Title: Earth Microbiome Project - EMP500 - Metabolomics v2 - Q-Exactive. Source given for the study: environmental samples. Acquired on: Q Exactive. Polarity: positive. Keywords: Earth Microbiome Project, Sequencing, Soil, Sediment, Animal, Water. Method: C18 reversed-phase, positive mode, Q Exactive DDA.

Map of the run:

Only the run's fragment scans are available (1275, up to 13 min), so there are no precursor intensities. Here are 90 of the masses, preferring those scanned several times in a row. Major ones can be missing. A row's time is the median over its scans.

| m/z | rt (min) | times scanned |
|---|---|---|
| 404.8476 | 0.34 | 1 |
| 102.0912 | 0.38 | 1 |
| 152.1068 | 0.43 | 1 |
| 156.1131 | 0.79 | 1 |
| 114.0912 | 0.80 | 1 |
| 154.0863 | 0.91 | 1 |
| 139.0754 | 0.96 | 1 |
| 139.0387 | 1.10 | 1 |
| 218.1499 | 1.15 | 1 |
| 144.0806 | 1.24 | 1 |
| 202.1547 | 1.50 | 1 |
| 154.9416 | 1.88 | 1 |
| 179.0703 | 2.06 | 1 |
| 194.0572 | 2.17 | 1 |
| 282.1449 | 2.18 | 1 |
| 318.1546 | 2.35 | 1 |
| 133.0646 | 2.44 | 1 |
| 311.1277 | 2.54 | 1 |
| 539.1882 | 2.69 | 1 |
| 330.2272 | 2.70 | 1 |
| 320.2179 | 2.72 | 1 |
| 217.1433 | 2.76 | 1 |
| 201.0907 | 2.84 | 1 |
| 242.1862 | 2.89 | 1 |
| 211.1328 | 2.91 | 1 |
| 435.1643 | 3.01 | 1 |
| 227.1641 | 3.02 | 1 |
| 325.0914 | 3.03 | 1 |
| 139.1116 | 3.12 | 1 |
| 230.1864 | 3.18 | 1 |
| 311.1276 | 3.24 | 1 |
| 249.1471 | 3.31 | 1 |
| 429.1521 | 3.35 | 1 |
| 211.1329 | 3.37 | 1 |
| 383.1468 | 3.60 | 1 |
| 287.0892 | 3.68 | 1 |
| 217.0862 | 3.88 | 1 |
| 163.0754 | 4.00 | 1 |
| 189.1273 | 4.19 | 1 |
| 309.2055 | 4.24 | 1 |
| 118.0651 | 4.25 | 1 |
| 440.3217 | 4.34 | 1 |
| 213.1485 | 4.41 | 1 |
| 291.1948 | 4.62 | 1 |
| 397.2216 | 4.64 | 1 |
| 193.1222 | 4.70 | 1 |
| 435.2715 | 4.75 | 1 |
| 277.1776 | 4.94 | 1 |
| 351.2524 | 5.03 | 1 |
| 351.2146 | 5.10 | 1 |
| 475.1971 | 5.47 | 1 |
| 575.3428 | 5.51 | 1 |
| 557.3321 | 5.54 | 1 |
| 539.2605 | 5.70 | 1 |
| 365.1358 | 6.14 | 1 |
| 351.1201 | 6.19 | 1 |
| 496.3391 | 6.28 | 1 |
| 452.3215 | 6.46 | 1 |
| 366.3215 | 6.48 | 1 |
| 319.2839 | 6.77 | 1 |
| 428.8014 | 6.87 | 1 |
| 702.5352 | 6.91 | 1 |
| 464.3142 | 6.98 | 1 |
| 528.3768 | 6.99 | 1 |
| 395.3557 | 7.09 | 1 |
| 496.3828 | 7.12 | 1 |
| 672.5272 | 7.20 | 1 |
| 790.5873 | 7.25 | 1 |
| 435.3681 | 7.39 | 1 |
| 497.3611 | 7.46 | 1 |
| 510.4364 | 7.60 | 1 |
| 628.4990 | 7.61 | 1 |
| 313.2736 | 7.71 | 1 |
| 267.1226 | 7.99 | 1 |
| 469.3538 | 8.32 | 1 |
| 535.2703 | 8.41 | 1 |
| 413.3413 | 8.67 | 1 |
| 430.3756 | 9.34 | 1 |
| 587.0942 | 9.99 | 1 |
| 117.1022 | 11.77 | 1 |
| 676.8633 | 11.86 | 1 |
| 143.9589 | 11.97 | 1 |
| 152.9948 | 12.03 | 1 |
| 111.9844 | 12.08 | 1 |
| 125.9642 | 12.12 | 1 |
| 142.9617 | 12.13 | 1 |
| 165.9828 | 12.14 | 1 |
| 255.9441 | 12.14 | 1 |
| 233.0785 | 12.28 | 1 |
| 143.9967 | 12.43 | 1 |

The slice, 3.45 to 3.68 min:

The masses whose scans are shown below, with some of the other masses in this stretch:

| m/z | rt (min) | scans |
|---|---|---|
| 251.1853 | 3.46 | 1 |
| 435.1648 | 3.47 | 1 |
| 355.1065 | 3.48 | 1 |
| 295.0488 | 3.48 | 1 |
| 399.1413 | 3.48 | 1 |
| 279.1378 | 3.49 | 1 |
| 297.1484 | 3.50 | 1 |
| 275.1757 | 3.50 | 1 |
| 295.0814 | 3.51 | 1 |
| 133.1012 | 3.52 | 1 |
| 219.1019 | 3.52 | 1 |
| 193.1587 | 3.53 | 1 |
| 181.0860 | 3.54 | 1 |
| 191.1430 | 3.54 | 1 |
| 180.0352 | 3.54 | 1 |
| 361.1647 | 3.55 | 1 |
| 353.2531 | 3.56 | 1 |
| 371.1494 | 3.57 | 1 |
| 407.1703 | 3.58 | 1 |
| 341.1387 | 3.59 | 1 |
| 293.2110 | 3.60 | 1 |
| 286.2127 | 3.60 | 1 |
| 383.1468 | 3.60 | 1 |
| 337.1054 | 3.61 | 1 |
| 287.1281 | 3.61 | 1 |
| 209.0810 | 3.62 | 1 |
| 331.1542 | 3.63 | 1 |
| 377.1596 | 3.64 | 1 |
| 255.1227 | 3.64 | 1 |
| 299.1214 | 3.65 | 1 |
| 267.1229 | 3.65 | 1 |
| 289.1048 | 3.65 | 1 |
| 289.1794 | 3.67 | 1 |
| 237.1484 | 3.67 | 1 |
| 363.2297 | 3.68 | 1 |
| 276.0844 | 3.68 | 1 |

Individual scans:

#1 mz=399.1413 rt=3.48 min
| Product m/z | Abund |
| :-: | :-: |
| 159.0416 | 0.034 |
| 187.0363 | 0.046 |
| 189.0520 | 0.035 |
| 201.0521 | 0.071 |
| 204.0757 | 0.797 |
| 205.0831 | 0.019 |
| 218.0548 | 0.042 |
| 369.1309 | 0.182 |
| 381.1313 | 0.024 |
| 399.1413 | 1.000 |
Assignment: Likely formula C20H24O7 ([M+Na]+, ion C20H24NaO7+).
Peak formulas, by exact mass:
- 159.0416 C8H8NaO2+
- 187.0363 C9H8NaO3+
- 189.0520 C9H10NaO3+
- 201.0521 C10H10NaO3+ (loss of C10H14O4)
- 204.0757 C10H13NaO3+•
- 369.1309 C19H22NaO6+ (loss of CH2O)
- 399.1413 C20H24NaO7+ precursor
Possible structures for C20H24O7 [M+Na]+ (probability):
- COc1cc(C(=O)C(CO)Oc2ccc(CCCO)cc2OC)ccc1O (in silico) 21%
- not listed 79%

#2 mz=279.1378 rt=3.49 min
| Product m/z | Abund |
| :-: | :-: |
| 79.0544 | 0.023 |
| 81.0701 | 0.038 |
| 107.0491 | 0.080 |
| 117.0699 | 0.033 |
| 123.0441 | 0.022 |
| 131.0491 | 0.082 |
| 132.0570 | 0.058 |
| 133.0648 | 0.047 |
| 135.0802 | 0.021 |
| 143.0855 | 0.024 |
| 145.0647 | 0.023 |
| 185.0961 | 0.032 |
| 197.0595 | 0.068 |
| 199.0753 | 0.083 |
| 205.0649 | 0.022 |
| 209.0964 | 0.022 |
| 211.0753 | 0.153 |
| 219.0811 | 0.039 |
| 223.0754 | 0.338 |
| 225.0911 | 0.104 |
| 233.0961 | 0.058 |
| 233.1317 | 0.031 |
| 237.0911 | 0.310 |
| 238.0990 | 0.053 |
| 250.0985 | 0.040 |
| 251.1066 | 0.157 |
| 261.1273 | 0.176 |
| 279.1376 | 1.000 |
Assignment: Ion formula C19H19O2+; adduct and structure open.
Peak formulas, by exact mass:
- 79.0544 C6H7+
- 81.0701 C6H9+ (loss of C13H10O2)
- 107.0491 C7H7O+ (loss of C12H12O)
- 117.0699 C9H9+ (loss of C10H10O2)
- 123.0441 C7H7O2+ (loss of C12H12)
- 131.0491 C9H7O+ (loss of C10H12O)
- 132.0570 C9H8O+•
- 133.0648 C9H9O+ (loss of C10H10O)
- 135.0802 C9H11O+ (loss of C10H8O)
- 143.0855 C11H11+ (loss of C8H8O2)
- 145.0647 C10H9O+ (loss of C9H10O)
- 185.0961 C13H13O+ (loss of C6H6O)
- 197.0595 C13H9O2+ (loss of C6H10)
- 199.0753 C13H11O2+ (loss of C6H8)
- 205.0649 C15H9O+ (loss of C4H10O)
- 209.0964 C15H13O+ (loss of C4H6O)
- 211.0753 C14H11O2+ (loss of C5H8)
- 219.0811 C16H11O+ (loss of C3H8O)
- 223.0754 C15H11O2+ (loss of C4H8)
- 225.0911 C15H13O2+ (loss of C4H6)
- 233.0961 C17H13O+ (loss of C2H6O)
- 233.1317 C18H17+ (loss of CH2O2)
- 237.0911 C16H13O2+ (loss of C3H6)
- 238.0990 C16H14O2+•
- 250.0985 C17H14O2+•
- 251.1066 C17H15O2+ (loss of C2H4)
- 261.1273 C19H17O+ (loss of H2O)
- 279.1376 C19H19O2+ precursor

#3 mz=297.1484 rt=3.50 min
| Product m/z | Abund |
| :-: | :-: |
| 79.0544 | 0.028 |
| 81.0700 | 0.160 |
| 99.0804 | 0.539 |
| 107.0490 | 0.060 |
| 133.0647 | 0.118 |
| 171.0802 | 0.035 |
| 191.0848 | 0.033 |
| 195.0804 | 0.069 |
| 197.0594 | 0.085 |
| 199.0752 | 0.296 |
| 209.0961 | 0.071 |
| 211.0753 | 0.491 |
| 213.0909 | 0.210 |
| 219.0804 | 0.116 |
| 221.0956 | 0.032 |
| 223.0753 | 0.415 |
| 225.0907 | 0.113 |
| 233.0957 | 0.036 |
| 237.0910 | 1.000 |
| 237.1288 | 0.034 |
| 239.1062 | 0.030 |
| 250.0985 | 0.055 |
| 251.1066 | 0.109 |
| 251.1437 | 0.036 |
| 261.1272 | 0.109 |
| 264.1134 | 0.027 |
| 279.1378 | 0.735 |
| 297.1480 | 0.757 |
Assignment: Ion formula C19H21O3+; adduct and structure open.
Peak formulas, by exact mass:
- 81.0700 C6H9+
- 99.0804 C6H11O+ (loss of C13H10O2)
- 107.0490 C7H7O+ (loss of C12H14O2)
- 133.0647 C9H9O+ (loss of C10H12O2)
- 195.0804 C14H11O+ (loss of C5H10O2)
- 197.0594 C13H9O2+ (loss of C6H12O)
- 199.0752 C13H11O2+ (loss of C6H10O)
- 209.0961 C15H13O+ (loss of C4H8O2)
- 211.0753 C14H11O2+ (loss of C5H10O)
- 213.0909 C14H13O2+ (loss of C5H8O)
- 219.0804 C16H11O+
- 223.0753 C15H11O2+ (loss of C4H10O)
- 225.0907 C15H13O2+ (loss of C4H8O)
- 237.0910 C16H13O2+ (loss of C3H8O)
- 251.1066 C17H15O2+ (loss of C2H6O)
- 261.1272 C19H17O+ (loss of 2 H2O)
- 279.1378 C19H19O2+ (loss of H2O)
- 297.1480 C19H21O3+ precursor

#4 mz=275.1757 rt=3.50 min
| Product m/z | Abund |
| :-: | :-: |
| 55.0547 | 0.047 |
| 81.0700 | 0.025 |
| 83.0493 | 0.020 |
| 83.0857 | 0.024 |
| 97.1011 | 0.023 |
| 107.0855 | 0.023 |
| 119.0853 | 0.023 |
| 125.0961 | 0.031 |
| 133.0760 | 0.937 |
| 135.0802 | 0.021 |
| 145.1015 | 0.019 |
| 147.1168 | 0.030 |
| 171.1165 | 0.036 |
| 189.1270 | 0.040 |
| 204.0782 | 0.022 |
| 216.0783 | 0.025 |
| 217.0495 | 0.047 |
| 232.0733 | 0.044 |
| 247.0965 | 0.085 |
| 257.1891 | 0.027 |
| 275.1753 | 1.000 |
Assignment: Tentative composition C16H23N2O2+.
Peak formulas, by exact mass:
- 55.0547 C4H7+
- 133.0760 C8H9N2+ (loss of C8H14O2)
- 189.1270 C13H17O+ (loss of C3H6N2O)
- 275.1753 C16H23N2O2+ precursor

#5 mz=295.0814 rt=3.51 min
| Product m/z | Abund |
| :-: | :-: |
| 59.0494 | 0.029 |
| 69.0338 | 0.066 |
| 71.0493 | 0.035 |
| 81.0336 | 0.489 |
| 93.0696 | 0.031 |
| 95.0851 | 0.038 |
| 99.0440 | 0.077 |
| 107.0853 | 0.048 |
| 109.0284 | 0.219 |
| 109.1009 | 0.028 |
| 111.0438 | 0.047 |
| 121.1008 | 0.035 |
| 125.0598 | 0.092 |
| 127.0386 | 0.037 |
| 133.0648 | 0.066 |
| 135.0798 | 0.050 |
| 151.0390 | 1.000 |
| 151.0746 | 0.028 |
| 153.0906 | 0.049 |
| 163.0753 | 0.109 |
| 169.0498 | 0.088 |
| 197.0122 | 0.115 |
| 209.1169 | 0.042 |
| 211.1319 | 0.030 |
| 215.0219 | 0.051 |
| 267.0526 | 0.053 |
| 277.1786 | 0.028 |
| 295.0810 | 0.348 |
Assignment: Ion formula C14H15O7+; adduct and structure open.
Peak formulas, by exact mass:
- 69.0338 C4H5O+
- 81.0336 C5H5O+
- 99.0440 C5H7O2+ (loss of C9H8O5)
- 107.0853 C8H11+ (loss of C6H4O7)
- 109.0284 C6H5O2+ (loss of C8H10O5)
- 111.0438 C6H7O2+ (loss of C8H8O5)
- 125.0598 C7H9O2+ (loss of C7H6O5)
- 133.0648 C9H9O+ (loss of C5H6O6)
- 135.0798 C9H11O+ (loss of C5H4O6)
- 151.0390 C8H7O3+ (loss of C6H8O4)
- 163.0753 C10H11O2+ (loss of C4H4O5)
- 169.0498 C8H9O4+ (loss of C6H6O3)
- 295.0810 C14H15O7+ precursor

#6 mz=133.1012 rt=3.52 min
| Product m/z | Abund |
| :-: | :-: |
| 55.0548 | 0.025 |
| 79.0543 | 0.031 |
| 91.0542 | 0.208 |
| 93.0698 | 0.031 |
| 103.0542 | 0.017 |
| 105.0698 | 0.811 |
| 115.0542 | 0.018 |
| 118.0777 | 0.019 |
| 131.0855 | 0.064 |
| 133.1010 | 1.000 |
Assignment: Ion formula C10H13+; adduct and structure open.
Peak formulas, by exact mass:
- 91.0542 C7H7+ (loss of C3H6)
- 105.0698 C8H9+ (loss of C2H4)
- 133.1010 C10H13+ precursor

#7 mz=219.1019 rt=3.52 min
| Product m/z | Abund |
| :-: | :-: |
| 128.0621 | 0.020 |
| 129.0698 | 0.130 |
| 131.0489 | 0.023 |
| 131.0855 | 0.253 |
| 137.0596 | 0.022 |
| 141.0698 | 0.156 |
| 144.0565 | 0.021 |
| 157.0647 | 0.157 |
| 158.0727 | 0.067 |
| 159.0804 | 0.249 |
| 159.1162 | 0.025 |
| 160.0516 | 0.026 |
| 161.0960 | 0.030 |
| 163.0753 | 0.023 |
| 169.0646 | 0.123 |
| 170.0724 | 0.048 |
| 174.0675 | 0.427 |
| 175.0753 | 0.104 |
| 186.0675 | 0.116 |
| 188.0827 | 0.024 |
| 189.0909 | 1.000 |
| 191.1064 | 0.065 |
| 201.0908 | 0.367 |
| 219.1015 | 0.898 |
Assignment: Ion formula C13H15O3+; adduct and structure open.
Peak formulas, by exact mass:
- 129.0698 C10H9+ (loss of C3H6O3)
- 131.0855 C10H11+ (loss of C3H4O3)
- 141.0698 C11H9+ (loss of C2H6O3)
- 157.0647 C11H9O+ (loss of C2H6O2)
- 159.0804 C11H11O+ (loss of C2H4O2)
- 169.0646 C12H9O+
- 174.0675 C11H10O2+•
- 175.0753 C11H11O2+ (loss of C2H4O)
- 186.0675 C12H10O2+•
- 189.0909 C12H13O2+ (loss of CH2O)
- 191.1064 C12H15O2+ (loss of CO)
- 201.0908 C13H13O2+ (loss of H2O)
- 219.1015 C13H15O3+ precursor

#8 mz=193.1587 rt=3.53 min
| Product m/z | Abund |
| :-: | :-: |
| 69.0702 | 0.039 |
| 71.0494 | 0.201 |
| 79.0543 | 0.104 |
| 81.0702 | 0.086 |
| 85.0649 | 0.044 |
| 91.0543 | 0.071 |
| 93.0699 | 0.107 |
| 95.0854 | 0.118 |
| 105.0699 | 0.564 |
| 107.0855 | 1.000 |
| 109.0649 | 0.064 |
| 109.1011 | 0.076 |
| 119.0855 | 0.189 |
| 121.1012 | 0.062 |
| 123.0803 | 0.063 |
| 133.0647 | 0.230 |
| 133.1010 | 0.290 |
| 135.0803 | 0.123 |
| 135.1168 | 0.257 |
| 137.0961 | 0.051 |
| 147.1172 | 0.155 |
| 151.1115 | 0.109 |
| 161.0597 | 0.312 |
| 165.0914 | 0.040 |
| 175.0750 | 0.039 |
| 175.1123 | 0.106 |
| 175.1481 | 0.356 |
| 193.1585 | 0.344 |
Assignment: Ion formula C13H21O+; adduct and structure open.
Peak formulas, by exact mass:
- 71.0494 C4H7O+ (loss of C9H14)
- 79.0543 C6H7+ (loss of C7H14O)
- 81.0702 C6H9+ (loss of C7H12O)
- 85.0649 C5H9O+ (loss of C8H12)
- 91.0543 C7H7+ (loss of C6H14O)
- 93.0699 C7H9+ (loss of C6H12O)
- 95.0854 C7H11+ (loss of C6H10O)
- 105.0699 C8H9+ (loss of C5H12O)
- 107.0855 C8H11+ (loss of C5H10O)
- 109.0649 C7H9O+ (loss of C6H12)
- 109.1011 C8H13+ (loss of C5H8O)
- 119.0855 C9H11+ (loss of C4H10O)
- 121.1012 C9H13+ (loss of C4H8O)
- 123.0803 C8H11O+ (loss of C5H10)
- 133.1010 C10H13+ (loss of C3H8O)
- 135.0803 C9H11O+ (loss of C4H10)
- 135.1168 C10H15+ (loss of C3H6O)
- 137.0961 C9H13O+ (loss of C4H8)
- 147.1172 C11H15+ (loss of C2H6O)
- 151.1115 C10H15O+ (loss of C3H6)
- 175.1481 C13H19+ (loss of H2O)
- 193.1585 C13H21O+ precursor

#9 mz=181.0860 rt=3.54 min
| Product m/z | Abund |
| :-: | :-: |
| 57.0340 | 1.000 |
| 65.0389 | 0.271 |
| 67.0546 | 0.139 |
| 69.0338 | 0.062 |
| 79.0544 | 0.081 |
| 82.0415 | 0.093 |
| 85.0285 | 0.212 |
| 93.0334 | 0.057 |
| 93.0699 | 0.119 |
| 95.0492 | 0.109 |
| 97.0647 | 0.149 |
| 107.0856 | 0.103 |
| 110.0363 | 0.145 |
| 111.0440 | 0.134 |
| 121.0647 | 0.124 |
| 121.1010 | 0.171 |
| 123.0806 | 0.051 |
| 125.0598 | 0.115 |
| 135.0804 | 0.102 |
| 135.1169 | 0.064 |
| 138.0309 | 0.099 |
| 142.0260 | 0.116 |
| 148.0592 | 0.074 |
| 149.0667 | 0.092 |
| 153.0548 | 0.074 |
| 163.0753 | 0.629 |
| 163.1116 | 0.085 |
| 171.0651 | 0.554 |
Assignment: Ion formula C10H13O3+; adduct and structure open.
Peak formulas, by exact mass:
- 57.0340 C3H5O+ (loss of C7H8O2)
- 65.0389 C5H5+ (loss of C5H8O3)
- 67.0546 C5H7+ (loss of C5H6O3)
- 69.0338 C4H5O+ (loss of C6H8O2)
- 79.0544 C6H7+ (loss of C4H6O3)
- 85.0285 C4H5O2+ (loss of C6H8O)
- 93.0334 C6H5O+ (loss of C4H8O2)
- 93.0699 C7H9+ (loss of C3H4O3)
- 95.0492 C6H7O+ (loss of C4H6O2)
- 97.0647 C6H9O+ (loss of C4H4O2)
- 107.0856 C8H11+ (loss of C2H2O3)
- 110.0363 C6H6O2+•
- 111.0440 C6H7O2+ (loss of C4H6O)
- 121.0647 C8H9O+ (loss of C2H4O2)
- 123.0806 C8H11O+ (loss of C2H2O2)
- 125.0598 C7H9O2+ (loss of C3H4O)
- 135.0804 C9H11O+ (loss of CH2O2)
- 153.0548 C8H9O3+ (loss of C2H4)
- 163.0753 C10H11O2+ (loss of H2O)

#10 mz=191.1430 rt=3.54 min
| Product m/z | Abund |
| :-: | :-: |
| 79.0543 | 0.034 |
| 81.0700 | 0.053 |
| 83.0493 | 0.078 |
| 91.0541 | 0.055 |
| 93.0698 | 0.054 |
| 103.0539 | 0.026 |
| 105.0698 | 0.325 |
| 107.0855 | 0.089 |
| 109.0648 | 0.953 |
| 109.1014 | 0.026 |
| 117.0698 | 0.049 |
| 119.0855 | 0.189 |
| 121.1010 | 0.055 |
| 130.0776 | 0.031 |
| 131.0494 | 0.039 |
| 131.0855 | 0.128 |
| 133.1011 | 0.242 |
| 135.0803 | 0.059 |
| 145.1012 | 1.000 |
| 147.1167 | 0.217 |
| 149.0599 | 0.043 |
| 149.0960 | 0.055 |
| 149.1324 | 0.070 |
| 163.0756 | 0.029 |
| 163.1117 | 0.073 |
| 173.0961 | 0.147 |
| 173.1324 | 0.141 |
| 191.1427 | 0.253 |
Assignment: Ion formula C13H19O+; adduct and structure open.
Peak formulas, by exact mass:
- 81.0700 C6H9+ (loss of C7H10O)
- 83.0493 C5H7O+ (loss of C8H12)
- 91.0541 C7H7+ (loss of C6H12O)
- 93.0698 C7H9+ (loss of C6H10O)
- 105.0698 C8H9+ (loss of C5H10O)
- 107.0855 C8H11+ (loss of C5H8O)
- 109.0648 C7H9O+ (loss of C6H10)
- 117.0698 C9H9+ (loss of C4H10O)
- 119.0855 C9H11+ (loss of C4H8O)
- 121.1010 C9H13+ (loss of C4H6O)
- 131.0855 C10H11+ (loss of C3H8O)
- 133.1011 C10H13+ (loss of C3H6O)
- 135.0803 C9H11O+ (loss of C4H8)
- 145.1012 C11H13+ (loss of C2H6O)
- 147.1167 C11H15+ (loss of C2H4O)
- 149.0960 C10H13O+ (loss of C3H6)
- 149.1324 C11H17+ (loss of C2H2O)
- 163.1117 C11H15O+ (loss of C2H4)
- 173.1324 C13H17+ (loss of H2O)
- 191.1427 C13H19O+ precursor

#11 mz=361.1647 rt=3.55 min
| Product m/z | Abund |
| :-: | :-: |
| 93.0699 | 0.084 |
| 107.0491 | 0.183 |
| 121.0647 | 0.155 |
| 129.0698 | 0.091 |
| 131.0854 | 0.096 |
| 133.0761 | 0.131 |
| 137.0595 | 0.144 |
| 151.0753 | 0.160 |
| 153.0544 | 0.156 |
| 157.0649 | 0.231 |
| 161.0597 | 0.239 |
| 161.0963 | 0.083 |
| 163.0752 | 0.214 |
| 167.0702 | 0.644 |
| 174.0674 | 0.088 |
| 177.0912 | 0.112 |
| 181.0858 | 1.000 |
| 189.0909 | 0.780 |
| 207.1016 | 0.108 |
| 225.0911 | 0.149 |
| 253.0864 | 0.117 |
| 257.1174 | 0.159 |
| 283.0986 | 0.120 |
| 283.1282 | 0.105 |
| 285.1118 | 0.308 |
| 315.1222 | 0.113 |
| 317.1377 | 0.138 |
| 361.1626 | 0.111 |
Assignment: Ion formula C20H25O6+; adduct and structure open.
Peak formulas, by exact mass:
- 93.0699 C7H9+
- 107.0491 C7H7O+
- 121.0647 C8H9O+
- 129.0698 C10H9+
- 131.0854 C10H11+
- 137.0595 C8H9O2+
- 151.0753 C9H11O2+
- 153.0544 C8H9O3+
- 157.0649 C11H9O+
- 161.0597 C10H9O2+
- 161.0963 C11H13O+
- 163.0752 C10H11O2+ (loss of C10H14O4)
- 167.0702 C9H11O3+ (loss of C11H14O3)
- 177.0912 C11H13O2+ (loss of C9H12O4)
- 181.0858 C10H13O3+ (loss of C10H12O3)
- 189.0909 C12H13O2+ (loss of C8H12O4)
- 207.1016 C12H15O3+ (loss of C8H10O3)
- 225.0911 C15H13O2+ (loss of C5H12O4)
- 257.1174 C16H17O3+ (loss of C4H8O3)
- 285.1118 C17H17O4+ (loss of C3H8O2)
- 315.1222 C18H19O5+ (loss of C2H6O)
- 317.1377 C18H21O5+ (loss of C2H4O)
- 361.1626 C20H25O6+ precursor

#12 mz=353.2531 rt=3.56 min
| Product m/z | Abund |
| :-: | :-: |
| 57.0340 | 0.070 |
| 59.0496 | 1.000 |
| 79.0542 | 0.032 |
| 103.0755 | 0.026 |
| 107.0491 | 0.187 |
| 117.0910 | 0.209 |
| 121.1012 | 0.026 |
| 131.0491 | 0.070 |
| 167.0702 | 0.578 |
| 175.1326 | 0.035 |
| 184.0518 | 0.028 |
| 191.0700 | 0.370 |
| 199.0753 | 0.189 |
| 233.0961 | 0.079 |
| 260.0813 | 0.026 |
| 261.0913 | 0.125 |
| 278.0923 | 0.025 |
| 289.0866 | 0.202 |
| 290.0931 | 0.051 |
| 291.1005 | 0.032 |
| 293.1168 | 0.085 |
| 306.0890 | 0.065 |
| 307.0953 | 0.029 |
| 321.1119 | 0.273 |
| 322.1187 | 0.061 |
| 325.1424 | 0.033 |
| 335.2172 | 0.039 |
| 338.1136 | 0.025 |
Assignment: Likely formula C17H36O7 ([M+H]+, ion C17H37O7+).
Peak formulas, by exact mass:
- 57.0340 C3H5O+
- 59.0496 C3H7O+
- 107.0491 C7H7O+
- 117.0910 C6H13O2+
- 131.0491 C9H7O+
- 167.0702 C9H11O3+
Possible structures for C17H36O7 [M+H]+ (probability):
- CC(O)COC(C)COC(C)COC(C)COC(C)COC(C)O 38%
- not listed 62%

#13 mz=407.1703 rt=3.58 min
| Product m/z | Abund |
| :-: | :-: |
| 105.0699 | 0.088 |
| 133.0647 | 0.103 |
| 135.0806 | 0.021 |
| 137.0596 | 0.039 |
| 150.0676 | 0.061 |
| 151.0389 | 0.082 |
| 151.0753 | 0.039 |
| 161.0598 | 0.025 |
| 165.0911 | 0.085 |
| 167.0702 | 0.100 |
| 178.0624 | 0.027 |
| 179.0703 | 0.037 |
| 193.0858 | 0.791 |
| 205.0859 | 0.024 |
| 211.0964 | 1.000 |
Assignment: Likely formula C21H26O8 ([M+H]+, ion C21H27O8+).
Peak formulas, by exact mass:
- 105.0699 C8H9+
- 133.0647 C9H9O+
- 151.0389 C8H7O3+
- 165.0911 C10H13O2+
- 167.0702 C9H11O3+
- 193.0858 C11H13O3+
- 211.0964 C11H15O4+ (loss of C10H12O4)

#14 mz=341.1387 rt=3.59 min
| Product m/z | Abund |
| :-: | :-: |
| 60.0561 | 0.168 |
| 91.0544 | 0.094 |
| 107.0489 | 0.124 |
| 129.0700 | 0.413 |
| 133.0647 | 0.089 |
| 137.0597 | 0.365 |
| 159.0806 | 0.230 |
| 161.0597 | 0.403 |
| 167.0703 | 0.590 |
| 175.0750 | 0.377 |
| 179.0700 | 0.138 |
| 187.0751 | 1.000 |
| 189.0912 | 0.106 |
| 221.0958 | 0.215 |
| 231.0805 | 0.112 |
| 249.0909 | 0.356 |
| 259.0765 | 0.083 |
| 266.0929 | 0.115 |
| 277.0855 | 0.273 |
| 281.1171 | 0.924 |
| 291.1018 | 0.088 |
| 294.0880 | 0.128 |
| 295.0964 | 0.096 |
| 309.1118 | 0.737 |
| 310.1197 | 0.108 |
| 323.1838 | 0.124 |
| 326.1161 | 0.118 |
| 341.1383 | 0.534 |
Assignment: Ion formula C20H21O5+; adduct and structure open.
Peak formulas, by exact mass:
- 91.0544 C7H7+
- 107.0489 C7H7O+
- 129.0700 C10H9+
- 133.0647 C9H9O+
- 137.0597 C8H9O2+
- 159.0806 C11H11O+ (loss of C9H10O4)
- 161.0597 C10H9O2+ (loss of C10H12O3)
- 167.0703 C9H11O3+ (loss of C11H10O2)
- 175.0750 C11H11O2+ (loss of C9H10O3)
- 179.0700 C10H11O3+ (loss of C10H10O2)
- 187.0751 C12H11O2+ (loss of C8H10O3)
- 189.0912 C12H13O2+ (loss of C8H8O3)
- 221.0958 C16H13O+ (loss of C4H8O4)
- 231.0805 C17H11O+
- 249.0909 C17H13O2+ (loss of C3H8O3)
- 266.0929 C17H14O3+•
- 277.0855 C18H13O3+
- 281.1171 C18H17O3+ (loss of C2H4O2)
- 291.1018 C19H15O3+
- 294.0880 C18H14O4+•
- 295.0964 C18H15O4+ (loss of C2H6O)
- 309.1118 C19H17O4+ (loss of CH4O)
- 310.1197 C19H18O4+•
- 341.1383 C20H21O5+ precursor
Possible structures for C20H22O6 [M+H-H2O]+ (probability):
- Dehydrodiconiferyl alcohol, COc1cc(C2Oc3c(OC)cc(C=CCO)cc3C2CO)ccc1O 10%
- COc1cc(C2COc3c(OC)cc(C=CCO)cc32)cc(OC)c1O 8%
- not listed 82%

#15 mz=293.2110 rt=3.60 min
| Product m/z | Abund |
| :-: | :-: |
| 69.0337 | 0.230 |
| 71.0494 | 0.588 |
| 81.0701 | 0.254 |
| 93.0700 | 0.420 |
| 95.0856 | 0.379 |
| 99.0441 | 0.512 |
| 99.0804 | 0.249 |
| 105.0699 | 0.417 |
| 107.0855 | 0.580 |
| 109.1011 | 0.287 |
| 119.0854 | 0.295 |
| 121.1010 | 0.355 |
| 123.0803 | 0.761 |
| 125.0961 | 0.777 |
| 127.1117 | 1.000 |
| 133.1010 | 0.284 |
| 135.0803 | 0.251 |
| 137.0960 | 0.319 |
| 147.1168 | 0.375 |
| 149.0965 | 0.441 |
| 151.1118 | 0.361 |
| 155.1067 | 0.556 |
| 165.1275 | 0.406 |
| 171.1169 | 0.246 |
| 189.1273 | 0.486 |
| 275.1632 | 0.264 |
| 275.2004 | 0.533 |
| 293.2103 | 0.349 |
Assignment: Ion formula C18H29O3+; adduct and structure open.
Peak formulas, by exact mass:
- 69.0337 C4H5O+
- 71.0494 C4H7O+
- 81.0701 C6H9+
- 93.0700 C7H9+
- 95.0856 C7H11+ (loss of C11H18O3)
- 99.0441 C5H7O2+ (loss of C13H22O)
- 99.0804 C6H11O+ (loss of C12H18O2)
- 105.0699 C8H9+ (loss of C10H20O3)
- 107.0855 C8H11+ (loss of C10H18O3)
- 109.1011 C8H13+ (loss of C10H16O3)
- 119.0854 C9H11+ (loss of C9H18O3)
- 121.1010 C9H13+ (loss of C9H16O3)
- 123.0803 C8H11O+ (loss of C10H18O2)
- 125.0961 C8H13O+ (loss of C10H16O2)
- 127.1117 C8H15O+ (loss of C10H14O2)
- 133.1010 C10H13+ (loss of C8H16O3)
- 135.0803 C9H11O+ (loss of C9H18O2)
- 137.0960 C9H13O+ (loss of C9H16O2)
- 147.1168 C11H15+ (loss of C7H14O3)
- 149.0965 C10H13O+ (loss of C8H16O2)
- 151.1118 C10H15O+ (loss of C8H14O2)
- 155.1067 C9H15O2+ (loss of C9H14O)
- 165.1275 C11H17O+ (loss of C7H12O2)
- 189.1273 C13H17O+ (loss of C5H12O2)
- 275.2004 C18H27O2+ (loss of H2O)
- 293.2103 C18H29O3+ precursor

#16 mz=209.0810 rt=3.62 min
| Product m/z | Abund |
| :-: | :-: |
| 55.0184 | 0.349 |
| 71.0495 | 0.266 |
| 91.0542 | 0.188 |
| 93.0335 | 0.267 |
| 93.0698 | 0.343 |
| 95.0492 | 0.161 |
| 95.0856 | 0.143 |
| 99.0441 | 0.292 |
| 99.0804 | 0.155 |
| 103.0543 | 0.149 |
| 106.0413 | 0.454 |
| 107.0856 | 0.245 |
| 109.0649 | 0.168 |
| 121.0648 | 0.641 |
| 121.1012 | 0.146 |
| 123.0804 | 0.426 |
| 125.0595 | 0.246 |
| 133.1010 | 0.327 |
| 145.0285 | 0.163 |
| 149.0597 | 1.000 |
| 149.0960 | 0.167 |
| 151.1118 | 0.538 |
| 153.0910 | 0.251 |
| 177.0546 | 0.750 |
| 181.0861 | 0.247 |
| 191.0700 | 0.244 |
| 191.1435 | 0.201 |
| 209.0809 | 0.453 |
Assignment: Ion formula C11H13O4+; adduct and structure open.
Peak formulas, by exact mass:
- 55.0184 C3H3O+ (loss of C8H10O3)
- 71.0495 C4H7O+ (loss of C7H6O3)
- 91.0542 C7H7+ (loss of C4H6O4)
- 93.0335 C6H5O+ (loss of C5H8O3)
- 93.0698 C7H9+ (loss of C4H4O4)
- 95.0492 C6H7O+ (loss of C5H6O3)
- 95.0856 C7H11+ (loss of C4H2O4)
- 99.0441 C5H7O2+ (loss of C6H6O2)
- 103.0543 C8H7+ (loss of C3H6O4)
- 106.0413 C7H6O+•
- 107.0856 C8H11+ (loss of C3H2O4)
- 109.0649 C7H9O+ (loss of C4H4O3)
- 121.0648 C8H9O+ (loss of C3H4O3)
- 121.1012 C9H13+ (loss of C2O4)
- 123.0804 C8H11O+ (loss of C3H2O3)
- 125.0595 C7H9O2+ (loss of C4H4O2)
- 145.0285 C9H5O2+
- 149.0597 C9H9O2+ (loss of C2H4O2)
- 153.0910 C9H13O2+ (loss of C2O2)
- 177.0546 C10H9O3+ (loss of CH4O)
- 181.0861 C10H13O3+ (loss of CO)
- 191.0700 C11H11O3+ (loss of H2O)
- 209.0809 C11H13O4+ precursor

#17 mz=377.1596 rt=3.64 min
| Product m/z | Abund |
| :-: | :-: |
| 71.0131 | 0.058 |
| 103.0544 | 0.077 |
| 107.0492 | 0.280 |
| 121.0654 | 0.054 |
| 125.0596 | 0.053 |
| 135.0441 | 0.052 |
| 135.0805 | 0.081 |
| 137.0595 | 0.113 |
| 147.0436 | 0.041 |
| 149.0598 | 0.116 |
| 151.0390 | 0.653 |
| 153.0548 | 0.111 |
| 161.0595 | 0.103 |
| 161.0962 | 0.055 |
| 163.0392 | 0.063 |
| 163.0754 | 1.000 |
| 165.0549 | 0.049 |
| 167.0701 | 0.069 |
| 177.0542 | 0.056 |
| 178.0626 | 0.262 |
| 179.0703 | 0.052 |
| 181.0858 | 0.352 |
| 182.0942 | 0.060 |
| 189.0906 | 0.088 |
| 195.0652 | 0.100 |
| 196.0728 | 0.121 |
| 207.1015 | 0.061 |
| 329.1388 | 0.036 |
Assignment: Ion formula C20H25O7+; adduct and structure open.
Peak formulas, by exact mass:
- 71.0131 C3H3O2+
- 103.0544 C8H7+
- 107.0492 C7H7O+
- 121.0654 C8H9O+
- 125.0596 C7H9O2+
- 135.0441 C8H7O2+
- 135.0805 C9H11O+
- 137.0595 C8H9O2+
- 147.0436 C9H7O2+
- 149.0598 C9H9O2+
- 151.0390 C8H7O3+
- 153.0548 C8H9O3+
- 161.0595 C10H9O2+
- 161.0962 C11H13O+
- 163.0392 C9H7O3+
- 163.0754 C10H11O2+
- 165.0549 C9H9O3+
- 167.0701 C9H11O3+
- 177.0542 C10H9O3+
- 178.0626 C10H10O3+•
- 179.0703 C10H11O3+ (loss of C10H14O4)
- 181.0858 C10H13O3+ (loss of C10H12O4)
- 189.0906 C12H13O2+ (loss of C8H12O5)
- 195.0652 C10H11O4+ (loss of C10H14O3)
- 196.0728 C10H12O4+•
- 207.1015 C12H15O3+ (loss of C8H10O4)

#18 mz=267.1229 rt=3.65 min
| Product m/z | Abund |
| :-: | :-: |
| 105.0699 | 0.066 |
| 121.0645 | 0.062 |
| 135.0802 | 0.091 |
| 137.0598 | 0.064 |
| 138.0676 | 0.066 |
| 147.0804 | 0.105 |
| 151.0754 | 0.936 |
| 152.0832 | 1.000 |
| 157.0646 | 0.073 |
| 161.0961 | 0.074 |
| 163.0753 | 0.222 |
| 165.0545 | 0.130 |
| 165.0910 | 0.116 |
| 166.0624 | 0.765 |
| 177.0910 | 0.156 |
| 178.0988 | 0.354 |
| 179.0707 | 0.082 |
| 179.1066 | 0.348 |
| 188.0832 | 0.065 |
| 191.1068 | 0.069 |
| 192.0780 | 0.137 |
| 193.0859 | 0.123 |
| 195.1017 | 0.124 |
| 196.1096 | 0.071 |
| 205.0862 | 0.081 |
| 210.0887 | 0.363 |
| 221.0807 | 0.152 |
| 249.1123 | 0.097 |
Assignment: Ion formula C14H19O5+; adduct and structure open.
Peak formulas, by exact mass:
- 105.0699 C8H9+ (loss of C6H10O5)
- 121.0645 C8H9O+ (loss of C6H10O4)
- 135.0802 C9H11O+ (loss of C5H8O4)
- 137.0598 C8H9O2+ (loss of C6H10O3)
- 147.0804 C10H11O+ (loss of C4H8O4)
- 151.0754 C9H11O2+ (loss of C5H8O3)
- 152.0832 C9H12O2+•
- 157.0646 C11H9O+
- 161.0961 C11H13O+ (loss of C3H6O4)
- 163.0753 C10H11O2+ (loss of C4H8O3)
- 165.0545 C9H9O3+ (loss of C5H10O2)
- 165.0910 C10H13O2+ (loss of C4H6O3)
- 166.0624 C9H10O3+•
- 177.0910 C11H13O2+ (loss of C3H6O3)
- 178.0988 C11H14O2+•
- 179.0707 C10H11O3+ (loss of C4H8O2)
- 179.1066 C11H15O2+ (loss of C3H4O3)
- 191.1068 C12H15O2+ (loss of C2H4O3)
- 192.0780 C11H12O3+•
- 193.0859 C11H13O3+ (loss of C3H6O2)
- 195.1017 C11H15O3+ (loss of C3H4O2)
- 205.0862 C12H13O3+ (loss of C2H6O2)
- 210.0887 C11H14O4+•
- 221.0807 C12H13O4+ (loss of C2H6O)
- 249.1123 C14H17O4+ (loss of H2O)

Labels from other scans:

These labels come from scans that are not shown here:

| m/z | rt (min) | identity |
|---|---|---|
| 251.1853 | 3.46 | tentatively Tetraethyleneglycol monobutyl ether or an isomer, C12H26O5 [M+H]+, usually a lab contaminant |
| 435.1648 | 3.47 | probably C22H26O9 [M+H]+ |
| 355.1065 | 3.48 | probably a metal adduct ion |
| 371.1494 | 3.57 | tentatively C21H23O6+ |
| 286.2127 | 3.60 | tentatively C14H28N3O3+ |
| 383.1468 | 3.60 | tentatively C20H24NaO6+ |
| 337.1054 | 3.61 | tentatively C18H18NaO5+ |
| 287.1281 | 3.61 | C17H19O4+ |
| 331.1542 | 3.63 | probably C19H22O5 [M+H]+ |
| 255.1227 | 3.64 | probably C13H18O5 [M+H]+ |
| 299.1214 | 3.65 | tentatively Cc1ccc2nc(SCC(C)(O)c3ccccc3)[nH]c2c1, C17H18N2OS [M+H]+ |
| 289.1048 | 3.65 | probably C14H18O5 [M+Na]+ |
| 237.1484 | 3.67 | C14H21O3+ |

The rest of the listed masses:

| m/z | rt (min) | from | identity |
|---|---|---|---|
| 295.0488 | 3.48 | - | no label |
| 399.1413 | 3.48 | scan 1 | probably C20H24O7 [M+Na]+ |
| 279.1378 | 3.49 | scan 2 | C19H19O2+ |
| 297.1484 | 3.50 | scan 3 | C19H21O3+ |
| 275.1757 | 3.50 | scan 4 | tentatively C16H23N2O2+ |
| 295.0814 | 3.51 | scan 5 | C14H15O7+ |
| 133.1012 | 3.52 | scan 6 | C10H13+ |
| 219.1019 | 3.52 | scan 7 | C13H15O3+ |
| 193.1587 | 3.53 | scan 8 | C13H21O+ |
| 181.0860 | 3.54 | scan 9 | C10H13O3+ |
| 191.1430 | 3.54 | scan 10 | C13H19O+ |
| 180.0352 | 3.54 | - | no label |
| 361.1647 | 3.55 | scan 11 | C20H25O6+ |
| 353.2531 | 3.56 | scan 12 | probably C17H36O7 [M+H]+ |
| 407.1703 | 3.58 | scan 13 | probably C21H26O8 [M+H]+ |
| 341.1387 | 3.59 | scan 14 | C20H21O5+ |
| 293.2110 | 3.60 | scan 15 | C18H29O3+ |
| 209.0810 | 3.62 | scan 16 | C11H13O4+ |
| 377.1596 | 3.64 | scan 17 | C20H25O7+ |
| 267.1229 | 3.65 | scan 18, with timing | probably [M+H]+ of the molecule that gives 289.1048 (C14H18O5) |
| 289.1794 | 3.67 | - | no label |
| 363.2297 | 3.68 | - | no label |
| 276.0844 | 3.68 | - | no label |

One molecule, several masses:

- At 3.65 min, 2 masses probably come from one molecule, C14H18O5: 289.1048 [M+Na]+ and 267.1229 [M+H]+.